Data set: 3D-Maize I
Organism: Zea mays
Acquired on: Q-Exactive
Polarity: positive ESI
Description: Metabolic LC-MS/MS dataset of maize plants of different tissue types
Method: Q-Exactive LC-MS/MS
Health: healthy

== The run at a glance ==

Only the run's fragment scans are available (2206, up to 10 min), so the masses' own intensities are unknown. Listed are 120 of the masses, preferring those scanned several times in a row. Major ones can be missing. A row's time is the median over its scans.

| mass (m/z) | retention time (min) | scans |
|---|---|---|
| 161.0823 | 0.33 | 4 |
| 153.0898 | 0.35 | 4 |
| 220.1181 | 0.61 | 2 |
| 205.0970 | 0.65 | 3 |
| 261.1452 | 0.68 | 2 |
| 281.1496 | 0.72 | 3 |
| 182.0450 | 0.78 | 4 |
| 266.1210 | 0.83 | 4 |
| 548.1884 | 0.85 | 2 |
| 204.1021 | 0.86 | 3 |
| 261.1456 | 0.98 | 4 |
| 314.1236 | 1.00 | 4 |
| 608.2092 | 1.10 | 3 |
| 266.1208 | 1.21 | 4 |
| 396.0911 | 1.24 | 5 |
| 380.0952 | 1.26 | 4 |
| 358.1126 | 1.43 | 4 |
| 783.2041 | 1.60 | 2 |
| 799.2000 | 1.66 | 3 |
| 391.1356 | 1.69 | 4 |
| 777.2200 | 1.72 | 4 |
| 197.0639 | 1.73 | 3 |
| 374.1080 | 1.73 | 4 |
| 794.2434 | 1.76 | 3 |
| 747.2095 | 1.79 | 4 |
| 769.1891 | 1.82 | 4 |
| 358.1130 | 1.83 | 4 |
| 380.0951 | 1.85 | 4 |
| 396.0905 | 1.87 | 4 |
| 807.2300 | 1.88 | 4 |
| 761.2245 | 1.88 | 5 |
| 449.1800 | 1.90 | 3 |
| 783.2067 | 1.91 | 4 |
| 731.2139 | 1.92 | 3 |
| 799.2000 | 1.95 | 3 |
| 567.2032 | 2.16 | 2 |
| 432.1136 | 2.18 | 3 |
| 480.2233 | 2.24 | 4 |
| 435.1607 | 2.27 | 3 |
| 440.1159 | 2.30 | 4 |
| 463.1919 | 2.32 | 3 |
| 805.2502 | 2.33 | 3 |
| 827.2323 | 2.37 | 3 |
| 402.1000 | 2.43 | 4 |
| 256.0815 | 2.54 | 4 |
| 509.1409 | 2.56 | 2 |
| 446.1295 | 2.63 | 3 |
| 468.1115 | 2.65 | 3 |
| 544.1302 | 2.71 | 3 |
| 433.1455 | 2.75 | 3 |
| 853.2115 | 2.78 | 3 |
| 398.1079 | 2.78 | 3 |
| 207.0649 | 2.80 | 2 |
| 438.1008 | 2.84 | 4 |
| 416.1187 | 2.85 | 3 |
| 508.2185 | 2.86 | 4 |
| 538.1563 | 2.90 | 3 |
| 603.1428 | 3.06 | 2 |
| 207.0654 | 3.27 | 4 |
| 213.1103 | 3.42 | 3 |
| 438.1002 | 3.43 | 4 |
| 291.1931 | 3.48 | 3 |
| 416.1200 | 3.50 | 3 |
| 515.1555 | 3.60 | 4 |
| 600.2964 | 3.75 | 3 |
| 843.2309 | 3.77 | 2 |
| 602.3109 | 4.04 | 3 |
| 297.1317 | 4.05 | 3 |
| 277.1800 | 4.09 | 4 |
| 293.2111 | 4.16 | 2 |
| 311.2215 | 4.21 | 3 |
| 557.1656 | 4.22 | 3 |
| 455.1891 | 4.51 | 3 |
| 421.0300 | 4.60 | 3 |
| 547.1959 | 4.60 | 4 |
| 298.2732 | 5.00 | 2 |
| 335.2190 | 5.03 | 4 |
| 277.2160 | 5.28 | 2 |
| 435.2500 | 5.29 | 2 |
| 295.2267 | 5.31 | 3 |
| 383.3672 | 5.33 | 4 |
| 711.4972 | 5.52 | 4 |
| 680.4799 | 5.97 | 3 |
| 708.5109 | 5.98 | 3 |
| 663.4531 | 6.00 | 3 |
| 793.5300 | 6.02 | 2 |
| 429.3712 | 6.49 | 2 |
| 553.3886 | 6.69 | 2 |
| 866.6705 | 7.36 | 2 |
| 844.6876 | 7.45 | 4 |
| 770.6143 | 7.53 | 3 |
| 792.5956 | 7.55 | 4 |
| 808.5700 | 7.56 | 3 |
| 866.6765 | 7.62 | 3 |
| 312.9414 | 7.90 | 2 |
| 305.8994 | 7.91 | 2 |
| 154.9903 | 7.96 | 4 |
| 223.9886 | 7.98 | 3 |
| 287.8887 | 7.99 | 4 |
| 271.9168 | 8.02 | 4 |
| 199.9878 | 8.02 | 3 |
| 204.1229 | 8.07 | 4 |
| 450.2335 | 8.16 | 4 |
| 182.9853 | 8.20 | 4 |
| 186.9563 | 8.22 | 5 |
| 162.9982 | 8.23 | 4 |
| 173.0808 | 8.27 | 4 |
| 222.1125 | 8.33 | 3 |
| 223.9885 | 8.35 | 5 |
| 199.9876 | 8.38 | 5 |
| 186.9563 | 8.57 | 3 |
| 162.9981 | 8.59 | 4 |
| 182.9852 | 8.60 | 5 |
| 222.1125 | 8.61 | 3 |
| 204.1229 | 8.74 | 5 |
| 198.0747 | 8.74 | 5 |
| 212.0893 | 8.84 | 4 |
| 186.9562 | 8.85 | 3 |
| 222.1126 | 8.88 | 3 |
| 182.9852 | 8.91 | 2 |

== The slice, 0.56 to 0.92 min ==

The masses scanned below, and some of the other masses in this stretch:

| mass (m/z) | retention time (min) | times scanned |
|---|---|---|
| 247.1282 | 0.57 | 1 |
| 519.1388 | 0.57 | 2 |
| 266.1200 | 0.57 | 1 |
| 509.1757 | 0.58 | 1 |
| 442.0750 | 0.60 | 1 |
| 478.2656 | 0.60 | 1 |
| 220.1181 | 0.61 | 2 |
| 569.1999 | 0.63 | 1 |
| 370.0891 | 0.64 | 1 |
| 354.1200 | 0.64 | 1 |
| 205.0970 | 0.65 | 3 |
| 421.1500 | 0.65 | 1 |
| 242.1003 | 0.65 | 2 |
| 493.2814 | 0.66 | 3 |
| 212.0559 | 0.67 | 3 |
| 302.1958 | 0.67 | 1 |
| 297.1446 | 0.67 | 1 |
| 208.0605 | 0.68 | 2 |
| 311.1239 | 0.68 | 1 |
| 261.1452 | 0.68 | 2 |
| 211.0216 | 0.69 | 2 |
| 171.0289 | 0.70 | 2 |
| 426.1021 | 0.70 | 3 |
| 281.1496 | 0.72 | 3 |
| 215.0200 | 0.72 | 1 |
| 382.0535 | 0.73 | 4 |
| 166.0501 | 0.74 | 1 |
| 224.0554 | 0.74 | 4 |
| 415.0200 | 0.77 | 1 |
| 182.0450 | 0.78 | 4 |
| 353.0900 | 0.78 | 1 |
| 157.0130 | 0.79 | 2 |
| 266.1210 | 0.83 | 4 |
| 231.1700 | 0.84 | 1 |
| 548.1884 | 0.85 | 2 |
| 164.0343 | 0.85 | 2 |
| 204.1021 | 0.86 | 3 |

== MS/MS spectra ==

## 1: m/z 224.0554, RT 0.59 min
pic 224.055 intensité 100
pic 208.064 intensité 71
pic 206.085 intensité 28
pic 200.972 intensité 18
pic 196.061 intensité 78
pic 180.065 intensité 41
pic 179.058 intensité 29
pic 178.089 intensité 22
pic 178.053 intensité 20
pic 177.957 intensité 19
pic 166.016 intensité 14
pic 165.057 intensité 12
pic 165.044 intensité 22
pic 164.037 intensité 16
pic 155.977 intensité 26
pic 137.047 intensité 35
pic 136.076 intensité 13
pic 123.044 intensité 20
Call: Tentative composition C10H10NO5+.

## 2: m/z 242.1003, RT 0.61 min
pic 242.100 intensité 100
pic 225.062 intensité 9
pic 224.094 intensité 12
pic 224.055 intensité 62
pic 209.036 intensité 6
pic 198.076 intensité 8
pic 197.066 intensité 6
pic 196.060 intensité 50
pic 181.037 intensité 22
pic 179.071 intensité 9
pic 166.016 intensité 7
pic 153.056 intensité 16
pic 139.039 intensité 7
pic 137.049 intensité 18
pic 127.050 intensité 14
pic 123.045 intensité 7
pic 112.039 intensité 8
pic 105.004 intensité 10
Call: Tentative composition C9H17NNaO5+. Some main peaks are unassigned, so the spectrum may be mixed.

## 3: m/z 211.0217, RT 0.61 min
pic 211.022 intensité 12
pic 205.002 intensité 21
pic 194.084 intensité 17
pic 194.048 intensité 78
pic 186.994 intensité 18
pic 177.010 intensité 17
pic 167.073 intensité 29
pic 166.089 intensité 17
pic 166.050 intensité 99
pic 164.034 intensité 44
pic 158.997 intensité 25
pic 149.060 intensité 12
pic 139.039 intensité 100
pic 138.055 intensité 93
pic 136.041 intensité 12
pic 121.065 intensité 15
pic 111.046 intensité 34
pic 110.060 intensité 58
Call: Ion formula C7H8NaO6+; adduct and structure open. Another ion of the same compound would help confirm this. Some main peaks are unassigned, so the spectrum may be mixed.

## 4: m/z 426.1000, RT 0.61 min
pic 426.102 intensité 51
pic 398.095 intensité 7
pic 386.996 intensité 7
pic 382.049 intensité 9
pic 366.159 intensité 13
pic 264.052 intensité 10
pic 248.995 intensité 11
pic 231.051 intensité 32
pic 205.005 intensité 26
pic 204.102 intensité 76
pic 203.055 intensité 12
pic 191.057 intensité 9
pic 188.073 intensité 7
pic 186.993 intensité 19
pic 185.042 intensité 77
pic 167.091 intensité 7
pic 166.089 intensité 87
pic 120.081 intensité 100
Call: C16H21NNaO11+; most likely C16H21NO11 as [M+Na]+. No structure assigned. (p = 0.85). Class: Organooxygen compounds. This scan alone may not settle the call.
Possible structures for C16H21NO11 [M+Na]+ (probability):
- COc1ccc2c(c1OC)OC(OC1OC(CO)C(O)C(O)C1O)C(=O)N2O (0.38)
- COc1ccc2c(c1)OC(O)(C1(O)C(O)OC(CO)C(O)C1O)C(=O)N2OC (0.04)
- COc1cc2c(cc1OC)N(O)C(=O)C(OC1OC(CO)C(O)C(O)C1O)O2 (in silico) (0.03)
- COc1c(CO)ccc2c1OC(OC1OC(CO)C(O)C(O)C1O)C(=O)N2O (0.03)
- other (0.52)
Peak formulas, by exact mass:
- m/z 120.081 C8H10N+
- m/z 185.042 C6H10NaO5+
- m/z 203.055 C8H11O6+
- m/z 204.102 C12H14NO2+
- m/z 231.051 C9H11O7+
- m/z 264.052 C12H10NO6+
- m/z 426.102 precursor

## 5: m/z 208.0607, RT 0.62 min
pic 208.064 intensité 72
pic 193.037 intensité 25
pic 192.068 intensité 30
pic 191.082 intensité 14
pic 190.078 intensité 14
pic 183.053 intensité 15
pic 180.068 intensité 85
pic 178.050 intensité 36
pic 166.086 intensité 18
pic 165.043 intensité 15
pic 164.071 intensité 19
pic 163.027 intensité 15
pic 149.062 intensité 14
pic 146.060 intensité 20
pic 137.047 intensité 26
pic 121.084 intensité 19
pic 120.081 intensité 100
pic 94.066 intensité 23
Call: Ion formula C10H10NO4+; adduct and structure open.

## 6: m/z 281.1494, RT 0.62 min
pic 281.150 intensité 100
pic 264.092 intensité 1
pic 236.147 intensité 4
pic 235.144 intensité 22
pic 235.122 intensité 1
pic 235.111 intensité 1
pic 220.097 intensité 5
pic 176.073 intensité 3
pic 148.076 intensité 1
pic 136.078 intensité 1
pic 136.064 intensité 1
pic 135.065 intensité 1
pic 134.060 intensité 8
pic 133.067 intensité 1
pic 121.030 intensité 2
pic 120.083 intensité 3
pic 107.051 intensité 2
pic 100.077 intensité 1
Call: Tentative composition C14H21N2O4+. This scan alone may not settle the call. (p = 0.79).
Peak formulas, by exact mass:
- m/z 134.060 C8H8NO+
- m/z 148.076 C9H10NO+
- m/z 220.097 C12H14NO3+ loss of C2H7NO
- m/z 235.144 C13H19N2O2+ loss of CH2O2
- m/z 281.150 precursor

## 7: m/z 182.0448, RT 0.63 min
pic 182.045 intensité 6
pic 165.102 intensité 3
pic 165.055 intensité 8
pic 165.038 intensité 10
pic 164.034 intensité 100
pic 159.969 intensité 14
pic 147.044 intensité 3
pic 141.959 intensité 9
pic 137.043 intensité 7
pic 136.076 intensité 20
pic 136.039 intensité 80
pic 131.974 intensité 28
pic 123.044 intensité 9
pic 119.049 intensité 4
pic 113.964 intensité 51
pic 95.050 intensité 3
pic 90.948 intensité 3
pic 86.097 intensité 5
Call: [M+H]+ of C8H7NO4, probably DIBOA, O=C1C(O)Oc2ccccc2N1O. (p = 0.74).
Possible structures for C8H7NO4 [M+H]+ (probability):
- DIBOA, O=C1C(O)Oc2ccccc2N1O (0.74)
- O=C1Nc2ccc(O)cc2OC1O (0.04)
- other (0.22)
Peak formulas, by exact mass:
- m/z 123.044 C7H7O2+ loss of CHNO2
- m/z 136.039 C7H6NO2+ loss of CH2O2
- m/z 164.034 C8H6NO3+ loss of H2O
- m/z 182.045 precursor

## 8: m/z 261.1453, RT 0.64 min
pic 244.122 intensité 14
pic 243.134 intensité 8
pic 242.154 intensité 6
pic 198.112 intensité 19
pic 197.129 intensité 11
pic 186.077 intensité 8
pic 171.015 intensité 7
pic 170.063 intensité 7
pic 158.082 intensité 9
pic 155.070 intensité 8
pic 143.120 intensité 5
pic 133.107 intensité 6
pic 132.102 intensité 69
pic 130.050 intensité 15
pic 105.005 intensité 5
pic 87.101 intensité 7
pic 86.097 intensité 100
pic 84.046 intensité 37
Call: Tentatively gamma-Glutamylleucine, CC(C)CC(NC(=O)CCC(N)C(=O)O)C(=O)O or a related isomer (C11H20N2O5, [M+H]+). (p = 0.54). Class: Carboxylic acids and derivatives.
Peak formulas, by exact mass:
- m/z 86.097 C5H12N+
- m/z 130.050 C5H8NO3+
- m/z 132.102 C6H14NO2+
- m/z 155.070 C8H11O3+
- m/z 158.082 C7H12NO3+
- m/z 186.077 C8H12NO4+ loss of C3H9NO
- m/z 197.129 C10H17N2O2+ loss of CH2O2 + H2O
- m/z 198.112 C10H16NO3+ loss of CH5NO2
- m/z 243.134 C11H19N2O4+ loss of H2O

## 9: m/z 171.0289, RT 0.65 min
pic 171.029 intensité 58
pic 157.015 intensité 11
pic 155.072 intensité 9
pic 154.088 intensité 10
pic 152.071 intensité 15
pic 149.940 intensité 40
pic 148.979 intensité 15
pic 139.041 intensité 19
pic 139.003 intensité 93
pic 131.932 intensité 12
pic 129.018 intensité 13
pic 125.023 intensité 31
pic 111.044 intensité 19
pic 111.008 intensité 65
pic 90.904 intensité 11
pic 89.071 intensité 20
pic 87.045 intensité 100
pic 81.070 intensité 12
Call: C7H7O5+; most likely C7H6O5 as [M+H]+. No structure assigned. (p = 0.82).
Peak formulas, by exact mass:
- m/z 87.045 C4H7O2+ loss of C3O3
- m/z 111.008 C5H3O3+ loss of C2H4O2
- m/z 125.023 C6H5O3+ loss of CH2O2
- m/z 129.018 C5H5O4+ loss of C2H2O
- m/z 171.029 precursor

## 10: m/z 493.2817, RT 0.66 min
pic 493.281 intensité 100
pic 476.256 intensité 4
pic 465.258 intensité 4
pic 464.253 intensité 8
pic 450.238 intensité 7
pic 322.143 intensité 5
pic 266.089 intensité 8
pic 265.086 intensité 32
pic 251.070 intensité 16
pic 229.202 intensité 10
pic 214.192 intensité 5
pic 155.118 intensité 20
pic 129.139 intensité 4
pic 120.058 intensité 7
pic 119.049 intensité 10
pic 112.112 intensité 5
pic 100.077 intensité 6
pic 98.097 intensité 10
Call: Tentatively O=C1C2c3cc(ccc3OC2c2ccc(O)cc2)C2CC(O)=NCCCN1CCCCNCCCN2 or a related isomer (C28H36N4O4, [M+H]+). (p = 0.52). Class: 2-arylbenzofuran flavonoids.
Possible structures for C28H36N4O4 [M+H]+ (probability):
- O=C1C2c3cc(ccc3OC2c2ccc(O)cc2)C2CC(O)=NCCCN1CCCCNCCCN2 (0.35)
- O=C1CC2NCCCNCCCCN(CCCN1)C(=O)C=Cc1ccc(O)c(c1)Oc1ccc2cc1 (0.12)
- O=C1CC2NCCCNCCCCN(CCCN1)C(=O)C1c3c(cccc32)OC1c1ccc(O)cc1 (0.11)
- O=C1CC2NCCCCNCCCN(CCCN1)C(=O)C1c3cc2ccc3OC1c1ccc(O)cc1 (0.06)
- other (0.36)
Peak formulas, by exact mass:
- m/z 98.097 C6H12N+
- m/z 112.112 C7H14N+
- m/z 119.049 C8H7O+
- m/z 120.058 C8H8O+•
- m/z 129.139 C7H17N2+
- m/z 155.118 C8H15N2O+
- m/z 214.192 C11H24N3O+
- m/z 229.202 C11H25N4O+
- m/z 476.256 C28H34N3O4+ loss of NH3
- m/z 493.281 precursor

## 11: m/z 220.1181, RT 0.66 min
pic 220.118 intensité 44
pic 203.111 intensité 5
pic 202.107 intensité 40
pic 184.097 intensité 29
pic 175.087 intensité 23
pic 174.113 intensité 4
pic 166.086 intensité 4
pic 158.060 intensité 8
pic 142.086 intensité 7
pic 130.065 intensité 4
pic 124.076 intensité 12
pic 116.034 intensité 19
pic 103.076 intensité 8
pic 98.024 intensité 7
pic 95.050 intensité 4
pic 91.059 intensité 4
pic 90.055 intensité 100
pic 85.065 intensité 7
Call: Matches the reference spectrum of pantothenic acid. Formula C9H17NO5, ion [M+H]+, structure CC(C)(CO)C(O)C(=O)NCCC(=O)O. Compound class: Organic oxygen compounds > Organooxygen compounds.
Peak formulas, by exact mass:
- m/z 85.065 C5H9O+
- m/z 90.055 C3H8NO2+
- m/z 95.050 C6H7O+
- m/z 98.024 C4H4NO2+
- m/z 103.076 C5H11O2+
- m/z 116.034 C4H6NO3+
- m/z 124.076 C7H10NO+
- m/z 142.086 C7H12NO2+ loss of C2H6O3
- m/z 166.086 C9H12NO2+ loss of 3 H2O
- m/z 174.113 C8H16NO3+ loss of CH2O2
- m/z 184.097 C9H14NO3+ loss of 2 H2O
- m/z 202.107 C9H16NO4+ loss of H2O
- m/z 220.118 precursor

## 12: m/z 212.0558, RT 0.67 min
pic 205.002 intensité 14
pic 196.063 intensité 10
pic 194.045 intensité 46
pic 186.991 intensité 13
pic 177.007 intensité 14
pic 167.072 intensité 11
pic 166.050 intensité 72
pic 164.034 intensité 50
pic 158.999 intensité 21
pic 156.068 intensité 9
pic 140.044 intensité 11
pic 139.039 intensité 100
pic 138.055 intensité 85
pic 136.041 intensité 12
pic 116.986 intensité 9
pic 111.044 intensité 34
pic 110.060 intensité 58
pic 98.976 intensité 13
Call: [M+H]+ of C9H9NO5; best candidate, uncertain: DIMBOA, COc1ccc2c(c1)OC(O)C(=O)N2O. (p = 0.69).
Possible structures for C9H9NO5 [M+H]+ (probability):
- DIMBOA, COc1ccc2c(c1)OC(O)C(=O)N2O (0.69)
- 2,5-dihydroxy-7-methoxy-4H-1,4-benzoxazin-3-one, COc1cc(O)c2c(c1)OC(O)C(=O)N2 (0.03)
- other (0.28)
Peak formulas, by exact mass:
- m/z 110.060 C6H8NO+
- m/z 111.044 C6H7O2+
- m/z 138.055 C7H8NO2+ loss of C2H2O3
- m/z 139.039 C7H7O3+ loss of C2H3NO2
- m/z 164.034 C8H6NO3+ loss of CH4O2
- m/z 166.050 C8H8NO3+ loss of CH2O2
- m/z 194.045 C9H8NO4+ loss of H2O

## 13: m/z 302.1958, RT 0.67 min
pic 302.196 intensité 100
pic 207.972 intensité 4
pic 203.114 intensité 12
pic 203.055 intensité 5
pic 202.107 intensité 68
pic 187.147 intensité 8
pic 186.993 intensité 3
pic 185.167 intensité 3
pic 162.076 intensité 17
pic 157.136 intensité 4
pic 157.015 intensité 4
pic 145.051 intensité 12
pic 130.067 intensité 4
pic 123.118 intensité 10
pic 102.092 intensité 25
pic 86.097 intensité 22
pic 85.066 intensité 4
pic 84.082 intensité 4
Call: C15H28NO5+; most likely C15H27NO5 as [M+H]+. No structure assigned. This scan alone may not settle the call. (p = 0.78).
Possible structures for C15H27NO5 [M+H]+ (probability):
- CC1(C)CC(O)CC(C)(C)N1CCOC(=O)CCC(=O)O (0.42)
- other (0.58)
Peak formulas, by exact mass:
- m/z 84.082 C5H10N+
- m/z 85.066 C5H9O+
- m/z 86.097 C5H12N+
- m/z 102.092 C5H12NO+
- m/z 162.076 C6H12NO4+
- m/z 202.107 C9H16NO4+
- m/z 302.196 precursor

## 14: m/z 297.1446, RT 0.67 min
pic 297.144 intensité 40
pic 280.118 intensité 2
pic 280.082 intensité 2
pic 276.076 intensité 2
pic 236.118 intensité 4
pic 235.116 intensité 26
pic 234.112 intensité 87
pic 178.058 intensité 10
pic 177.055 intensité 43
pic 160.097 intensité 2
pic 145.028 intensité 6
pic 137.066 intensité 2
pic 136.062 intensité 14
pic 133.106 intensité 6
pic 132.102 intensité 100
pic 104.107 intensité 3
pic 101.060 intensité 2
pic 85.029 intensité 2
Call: Tentative composition C14H21N2O5+. This scan alone may not settle the call. (p = 0.73).
Possible structures for C14H20N2O5 [M+H]+ (probability):
- NCCCC(NC(Cc1ccc(O)cc1)C(=O)O)C(=O)O (0.26)
- other (0.74)
Peak formulas, by exact mass:
- m/z 132.102 C6H14NO2+
- m/z 136.062 C4H10NO4+
- m/z 145.028 C9H5O2+
- m/z 177.055 C10H9O3+
- m/z 234.112 C13H16NO3+ loss of CH5NO2
- m/z 297.144 precursor

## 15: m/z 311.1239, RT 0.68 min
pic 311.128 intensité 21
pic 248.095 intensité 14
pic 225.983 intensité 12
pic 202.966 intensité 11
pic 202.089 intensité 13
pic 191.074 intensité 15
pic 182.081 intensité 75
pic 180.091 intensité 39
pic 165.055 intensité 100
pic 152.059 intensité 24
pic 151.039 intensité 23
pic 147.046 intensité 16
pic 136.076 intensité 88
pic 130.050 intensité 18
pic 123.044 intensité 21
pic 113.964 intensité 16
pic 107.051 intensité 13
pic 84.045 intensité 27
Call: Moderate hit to Glutamyltyrosine, NC(CCC(O)=NC(Cc1ccc(O)cc1)C(=O)O)C(=O)O; C14H18N2O6 as [M+H]+. The formula is firmer than the structure. Class: Organic acids and derivatives / Carboxylic acids and derivatives.
Peak formulas, by exact mass:
- m/z 84.045 C4H6NO+
- m/z 123.044 C7H7O2+
- m/z 130.050 C5H8NO3+
- m/z 136.076 C8H10NO+
- m/z 165.055 C9H9O3+
- m/z 182.081 C9H12NO3+
- m/z 311.128 precursor

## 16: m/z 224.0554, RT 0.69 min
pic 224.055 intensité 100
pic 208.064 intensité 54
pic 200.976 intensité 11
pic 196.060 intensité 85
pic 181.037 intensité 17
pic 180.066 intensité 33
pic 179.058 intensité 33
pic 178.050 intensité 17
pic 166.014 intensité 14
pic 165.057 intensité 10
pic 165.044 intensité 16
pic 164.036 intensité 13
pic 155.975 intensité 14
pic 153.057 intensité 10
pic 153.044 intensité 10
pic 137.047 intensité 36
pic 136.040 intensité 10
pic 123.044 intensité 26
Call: Tentative composition C10H10NO5+. (p = 0.85).
Peak formulas, by exact mass:
- m/z 123.044 C7H7O2+
- m/z 136.040 C7H6NO2+ loss of C3H4O3
- m/z 137.047 C7H7NO2+•
- m/z 166.014 C7H4NO4+ loss of C3H6O
- m/z 178.050 C9H8NO3+ loss of CH2O2
- m/z 179.058 C9H9NO3+•
- m/z 180.066 C9H10NO3+ loss of CO2
- m/z 181.037 C8H7NO4+•
- m/z 196.060 C9H10NO4+ loss of CO
- m/z 224.055 precursor

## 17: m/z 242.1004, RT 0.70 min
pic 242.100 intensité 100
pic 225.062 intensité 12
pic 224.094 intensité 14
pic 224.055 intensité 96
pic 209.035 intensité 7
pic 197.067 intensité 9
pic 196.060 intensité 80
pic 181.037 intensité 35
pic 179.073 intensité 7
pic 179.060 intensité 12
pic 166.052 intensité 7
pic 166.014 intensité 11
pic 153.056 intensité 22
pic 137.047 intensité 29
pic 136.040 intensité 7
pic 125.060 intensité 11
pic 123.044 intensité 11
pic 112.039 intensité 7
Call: Appears at about the same time as scan 11, and the two masses fit one molecule, C9H17NO5, as [M+H]+ there and [M+Na]+ here. So this ion is probably C9H17NNaO5+.

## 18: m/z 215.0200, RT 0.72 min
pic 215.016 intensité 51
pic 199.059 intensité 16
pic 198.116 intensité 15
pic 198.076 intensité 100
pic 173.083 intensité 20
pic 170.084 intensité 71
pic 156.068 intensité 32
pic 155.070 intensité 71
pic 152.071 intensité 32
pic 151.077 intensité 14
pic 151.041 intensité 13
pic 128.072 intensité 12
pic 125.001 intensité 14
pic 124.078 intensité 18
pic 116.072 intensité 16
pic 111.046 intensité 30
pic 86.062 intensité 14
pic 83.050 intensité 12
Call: Unassigned.

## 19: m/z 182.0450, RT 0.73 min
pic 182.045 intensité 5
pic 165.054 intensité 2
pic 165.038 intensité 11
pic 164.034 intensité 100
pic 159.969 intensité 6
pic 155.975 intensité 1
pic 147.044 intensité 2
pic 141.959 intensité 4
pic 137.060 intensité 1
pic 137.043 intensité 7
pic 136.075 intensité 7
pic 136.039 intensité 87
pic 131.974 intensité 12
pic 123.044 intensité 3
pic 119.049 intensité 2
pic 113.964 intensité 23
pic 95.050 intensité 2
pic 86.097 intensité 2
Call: [M+H]+ of C8H7NO4, probably DIBOA, O=C1C(O)Oc2ccccc2N1O. (p = 0.76).
Possible structures for C8H7NO4 [M+H]+ (probability):
- DIBOA, O=C1C(O)Oc2ccccc2N1O (0.76)
- O=C1Nc2ccc(O)cc2OC1O (0.04)
- other (0.20)
Peak formulas, by exact mass:
- m/z 136.039 C7H6NO2+ loss of CH2O2
- m/z 164.034 C8H6NO3+ loss of H2O
- m/z 182.045 precursor

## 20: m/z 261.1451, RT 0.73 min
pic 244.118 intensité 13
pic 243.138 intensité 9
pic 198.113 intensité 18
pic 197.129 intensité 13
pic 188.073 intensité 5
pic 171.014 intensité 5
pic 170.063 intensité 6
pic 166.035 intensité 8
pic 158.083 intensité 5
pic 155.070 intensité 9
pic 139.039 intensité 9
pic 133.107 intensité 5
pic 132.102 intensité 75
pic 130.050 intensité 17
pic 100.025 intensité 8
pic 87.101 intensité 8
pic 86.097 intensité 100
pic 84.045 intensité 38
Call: Level 3: C11H20N2O5 | [M+H]+ | gamma-Glutamylleucine or isomer | CC(C)CC(NC(=O)CCC(N)C(=O)O)C(=O)O. Compound class: Organic acids and derivatives / Carboxylic acids and derivatives.
Peak formulas, by exact mass:
- m/z 84.045 C4H6NO+
- m/z 86.097 C5H12N+
- m/z 130.050 C5H8NO3+
- m/z 132.102 C6H14NO2+
- m/z 198.113 C10H16NO3+ loss of CH5NO2

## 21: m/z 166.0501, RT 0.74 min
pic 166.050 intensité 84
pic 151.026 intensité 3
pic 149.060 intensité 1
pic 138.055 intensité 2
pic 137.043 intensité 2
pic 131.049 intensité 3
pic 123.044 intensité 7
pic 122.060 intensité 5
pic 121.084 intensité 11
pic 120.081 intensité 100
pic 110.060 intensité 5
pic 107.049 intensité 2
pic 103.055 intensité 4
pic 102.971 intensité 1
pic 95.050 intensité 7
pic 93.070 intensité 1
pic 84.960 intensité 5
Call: Ion formula C8H8NO3+; adduct and structure open. This scan alone may not settle the call. Some main peaks are unassigned, so the spectrum may be mixed.

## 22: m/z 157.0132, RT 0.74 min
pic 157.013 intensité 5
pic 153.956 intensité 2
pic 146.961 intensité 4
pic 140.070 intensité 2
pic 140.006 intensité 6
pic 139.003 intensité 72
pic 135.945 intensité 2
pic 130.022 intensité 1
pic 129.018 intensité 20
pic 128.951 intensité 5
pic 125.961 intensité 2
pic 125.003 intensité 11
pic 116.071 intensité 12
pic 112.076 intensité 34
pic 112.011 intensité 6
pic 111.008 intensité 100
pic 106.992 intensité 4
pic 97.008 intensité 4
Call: Ion formula C6H5O5+; adduct and structure open. This scan alone may not settle the call. (p = 0.98).
Peak formulas, by exact mass:
- m/z 111.008 C5H3O3+ loss of CH2O2
- m/z 129.018 C5H5O4+ loss of CO
- m/z 157.013 precursor

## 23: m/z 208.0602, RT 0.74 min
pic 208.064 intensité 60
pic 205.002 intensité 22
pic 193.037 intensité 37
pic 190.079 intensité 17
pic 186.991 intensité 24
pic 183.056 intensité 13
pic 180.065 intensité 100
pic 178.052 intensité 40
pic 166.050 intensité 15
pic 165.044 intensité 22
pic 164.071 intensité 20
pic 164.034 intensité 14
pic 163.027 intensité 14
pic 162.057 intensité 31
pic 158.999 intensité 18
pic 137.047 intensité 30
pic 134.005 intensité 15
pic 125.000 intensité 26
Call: Precursor loses CO to 180.065, C2H2O to 166.050, CO2 to 164.071.

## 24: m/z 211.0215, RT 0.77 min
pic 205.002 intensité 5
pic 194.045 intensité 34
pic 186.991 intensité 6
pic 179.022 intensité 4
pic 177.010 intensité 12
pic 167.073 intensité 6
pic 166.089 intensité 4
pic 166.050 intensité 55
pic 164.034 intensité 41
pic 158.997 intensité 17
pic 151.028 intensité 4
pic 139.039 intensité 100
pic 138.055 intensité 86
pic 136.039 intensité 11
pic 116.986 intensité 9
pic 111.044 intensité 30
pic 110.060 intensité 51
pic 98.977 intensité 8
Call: Ion formula C7H8NaO6+; adduct and structure open. Another ion of the same compound would help confirm this. Some main peaks are unassigned, so the spectrum may be mixed.

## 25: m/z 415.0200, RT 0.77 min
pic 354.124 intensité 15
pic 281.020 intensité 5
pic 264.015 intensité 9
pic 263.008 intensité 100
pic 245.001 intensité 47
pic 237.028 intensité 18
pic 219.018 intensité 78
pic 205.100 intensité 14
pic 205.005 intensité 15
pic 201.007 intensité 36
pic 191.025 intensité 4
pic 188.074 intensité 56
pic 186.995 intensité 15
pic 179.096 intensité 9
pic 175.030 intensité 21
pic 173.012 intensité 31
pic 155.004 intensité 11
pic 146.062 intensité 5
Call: Reads as metal adduct ion. (p = 0.69)

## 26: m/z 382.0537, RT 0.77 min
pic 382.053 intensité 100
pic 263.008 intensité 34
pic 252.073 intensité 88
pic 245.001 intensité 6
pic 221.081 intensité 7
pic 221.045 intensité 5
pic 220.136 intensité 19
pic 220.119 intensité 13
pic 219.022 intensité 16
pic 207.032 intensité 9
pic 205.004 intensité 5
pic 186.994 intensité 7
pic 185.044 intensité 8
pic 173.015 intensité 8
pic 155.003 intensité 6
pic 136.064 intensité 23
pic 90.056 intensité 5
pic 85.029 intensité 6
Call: Low-mass fragments fit 90.056 C3H8NO2+, 85.029 C4H5O2+.

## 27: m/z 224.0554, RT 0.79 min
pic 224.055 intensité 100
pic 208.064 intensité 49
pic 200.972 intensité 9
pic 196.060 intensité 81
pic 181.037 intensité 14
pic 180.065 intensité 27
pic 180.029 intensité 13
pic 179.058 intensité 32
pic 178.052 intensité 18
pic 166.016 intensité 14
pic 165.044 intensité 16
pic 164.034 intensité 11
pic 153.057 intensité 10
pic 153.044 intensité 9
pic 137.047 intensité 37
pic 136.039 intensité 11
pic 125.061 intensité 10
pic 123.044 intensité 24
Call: Tentative composition C10H10NO5+. (p = 0.85).
Peak formulas, by exact mass:
- m/z 123.044 C7H7O2+
- m/z 136.039 C7H6NO2+ loss of C3H4O3
- m/z 137.047 C7H7NO2+•
- m/z 164.034 C8H6NO3+ loss of C2H4O2
- m/z 179.058 C9H9NO3+•
- m/z 180.029 C8H6NO4+ loss of C2H4O
- m/z 180.065 C9H10NO3+ loss of CO2
- m/z 196.060 C9H10NO4+ loss of CO
- m/z 224.055 precursor

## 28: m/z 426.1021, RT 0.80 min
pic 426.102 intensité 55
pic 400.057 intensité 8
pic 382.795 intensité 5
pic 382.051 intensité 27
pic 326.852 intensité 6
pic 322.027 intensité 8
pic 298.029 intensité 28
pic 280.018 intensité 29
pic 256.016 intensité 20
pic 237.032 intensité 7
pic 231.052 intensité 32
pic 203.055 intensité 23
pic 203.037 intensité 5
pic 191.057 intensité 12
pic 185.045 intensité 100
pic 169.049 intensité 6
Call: Tentative composition C16H21NNaO11+. This scan alone may not settle the call. (p = 0.75).
Possible structures for C16H21NO11 [M+Na]+ (probability):
- COc1ccc2c(c1OC)OC(OC1OC(CO)C(O)C(O)C1O)C(=O)N2O (0.29)
- COc1ccc2c(c1)OC(O)(C1(O)C(O)OC(CO)C(O)C1O)C(=O)N2OC (0.03)
- other (0.68)
Peak formulas, by exact mass:
- m/z 185.045 C8H9O5+
- m/z 191.057 C7H11O6+
- m/z 203.055 C8H11O6+
- m/z 231.052 C9H11O7+
- m/z 298.029 C10H11NaO9+•
- m/z 382.051 C14H15NaO11+•
- m/z 426.102 precursor

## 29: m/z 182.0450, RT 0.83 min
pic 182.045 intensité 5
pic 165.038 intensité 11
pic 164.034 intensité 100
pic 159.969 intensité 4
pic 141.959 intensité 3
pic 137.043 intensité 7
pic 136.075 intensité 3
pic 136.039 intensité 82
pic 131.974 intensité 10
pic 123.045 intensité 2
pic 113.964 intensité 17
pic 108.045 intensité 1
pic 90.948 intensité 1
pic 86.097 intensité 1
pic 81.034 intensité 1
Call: [M+H]+ of C8H7NO4, probably DIBOA, O=C1C(O)Oc2ccccc2N1O. (p = 0.76).
Possible structures for C8H7NO4 [M+H]+ (probability):
- DIBOA, O=C1C(O)Oc2ccccc2N1O (0.76)
- O=C1Nc2ccc(O)cc2OC1O (0.04)
- other (0.20)
Peak formulas, by exact mass:
- m/z 136.039 C7H6NO2+ loss of CH2O2
- m/z 164.034 C8H6NO3+ loss of H2O
- m/z 182.045 precursor

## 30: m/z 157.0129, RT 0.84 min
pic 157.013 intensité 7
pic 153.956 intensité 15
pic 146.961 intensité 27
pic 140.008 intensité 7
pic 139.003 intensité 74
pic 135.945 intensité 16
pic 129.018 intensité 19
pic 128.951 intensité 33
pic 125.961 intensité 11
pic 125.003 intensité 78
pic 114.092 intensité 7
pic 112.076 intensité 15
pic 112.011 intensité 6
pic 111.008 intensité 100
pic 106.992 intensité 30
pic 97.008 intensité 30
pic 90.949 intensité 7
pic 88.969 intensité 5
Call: Ion formula C6H5O5+; adduct and structure open. Some main peaks are unassigned, so the spectrum may be mixed.

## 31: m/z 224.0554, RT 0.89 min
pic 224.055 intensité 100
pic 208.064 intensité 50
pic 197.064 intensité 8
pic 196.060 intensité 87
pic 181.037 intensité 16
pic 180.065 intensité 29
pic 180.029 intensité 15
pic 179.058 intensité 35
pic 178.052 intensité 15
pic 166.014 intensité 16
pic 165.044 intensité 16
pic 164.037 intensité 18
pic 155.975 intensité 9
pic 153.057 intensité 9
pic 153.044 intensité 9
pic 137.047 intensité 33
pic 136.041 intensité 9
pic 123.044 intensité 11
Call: Tentative composition C10H10NO5+. (p = 0.85).
Peak formulas, by exact mass:
- m/z 123.044 C7H7O2+
- m/z 137.047 C7H7NO2+•
- m/z 166.014 C7H4NO4+ loss of C3H6O
- m/z 179.058 C9H9NO3+•
- m/z 180.029 C8H6NO4+ loss of C2H4O
- m/z 180.065 C9H10NO3+ loss of CO2
- m/z 181.037 C8H7NO4+•
- m/z 196.060 C9H10NO4+ loss of CO
- m/z 224.055 precursor

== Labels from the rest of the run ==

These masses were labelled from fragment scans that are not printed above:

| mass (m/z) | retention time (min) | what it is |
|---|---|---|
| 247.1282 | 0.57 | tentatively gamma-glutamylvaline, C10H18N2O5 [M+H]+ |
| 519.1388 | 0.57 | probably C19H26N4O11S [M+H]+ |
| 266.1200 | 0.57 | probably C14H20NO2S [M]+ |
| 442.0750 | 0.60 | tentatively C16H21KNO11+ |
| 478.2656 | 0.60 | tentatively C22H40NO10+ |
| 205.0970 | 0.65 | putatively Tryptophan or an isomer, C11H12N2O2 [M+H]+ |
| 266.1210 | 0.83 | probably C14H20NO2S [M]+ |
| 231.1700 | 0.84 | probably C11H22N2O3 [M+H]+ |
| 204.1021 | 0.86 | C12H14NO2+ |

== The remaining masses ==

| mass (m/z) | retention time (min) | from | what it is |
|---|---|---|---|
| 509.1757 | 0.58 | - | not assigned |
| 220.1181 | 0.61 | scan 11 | putatively pantothenic acid, C9H17NO5 [M+H]+ |
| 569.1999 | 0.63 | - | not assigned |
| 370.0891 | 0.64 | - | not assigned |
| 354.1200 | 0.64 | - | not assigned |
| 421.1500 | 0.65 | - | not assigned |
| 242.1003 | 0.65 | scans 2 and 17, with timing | probably [M+Na]+ of the molecule that gives 220.1181 (putatively pantothenic acid) |
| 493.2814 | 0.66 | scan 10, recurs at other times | tentatively O=C1C2c3cc(ccc3OC2c2ccc(O)cc2)C2CC(O)=NCCCN1CCCCNCCCN2 or an isomer, C28H36N4O4 [M+H]+ (perhaps background, or a peak's tail) |
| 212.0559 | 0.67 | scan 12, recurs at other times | tentatively DIMBOA, C9H9NO5 [M+H]+ (perhaps background, or a peak's tail) |
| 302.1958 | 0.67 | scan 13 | probably C15H27NO5 [M+H]+ |
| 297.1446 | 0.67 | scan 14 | tentatively C14H21N2O5+ |
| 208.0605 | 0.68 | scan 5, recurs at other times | probably C10H10NO4+ (perhaps background, or a peak's tail) |
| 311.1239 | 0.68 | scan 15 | tentatively Glutamyltyrosine or an isomer, C14H18N2O6 [M+H]+ |
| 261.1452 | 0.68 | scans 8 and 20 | tentatively gamma-Glutamylleucine or an isomer, C11H20N2O5 [M+H]+ |
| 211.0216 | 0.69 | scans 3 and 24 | probably C7H8NaO6+ (the spectrum may be mixed) |
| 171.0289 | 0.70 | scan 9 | probably C7H6O5 [M+H]+ |
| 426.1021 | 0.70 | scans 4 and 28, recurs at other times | probably C16H21NO11 [M+Na]+ (perhaps background, or a peak's tail) |
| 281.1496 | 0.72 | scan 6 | tentatively C14H21N2O4+ |
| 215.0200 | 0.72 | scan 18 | not assigned |
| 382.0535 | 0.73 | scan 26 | not assigned |
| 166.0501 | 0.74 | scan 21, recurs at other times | probably C8H8NO3+ (the spectrum may be mixed) (perhaps background, or a peak's tail) |
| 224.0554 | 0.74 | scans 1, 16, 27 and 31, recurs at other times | tentatively C10H10NO5+ (perhaps background, or a peak's tail) |
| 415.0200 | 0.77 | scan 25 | probably a metal adduct ion |
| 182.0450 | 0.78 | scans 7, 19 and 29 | likely DIBOA, C8H7NO4 [M+H]+ |
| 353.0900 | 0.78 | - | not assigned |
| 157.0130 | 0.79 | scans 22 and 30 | probably C6H5O5+ |
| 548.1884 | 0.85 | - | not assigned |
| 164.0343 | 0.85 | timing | probably [M+H-H2O]+ of the molecule that gives 182.0450 (likely DIBOA) |

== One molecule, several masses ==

- At 0.61 min, 2 masses probably come from one molecule, putatively pantothenic acid (C9H17NO5): 220.1181 [M+H]+ and 242.1003 [M+Na]+.
- At 0.78 min, 2 masses probably come from one molecule, likely DIBOA (C8H7NO4): 182.0450 [M+H]+ and 164.0343 [M+H-H2O]+.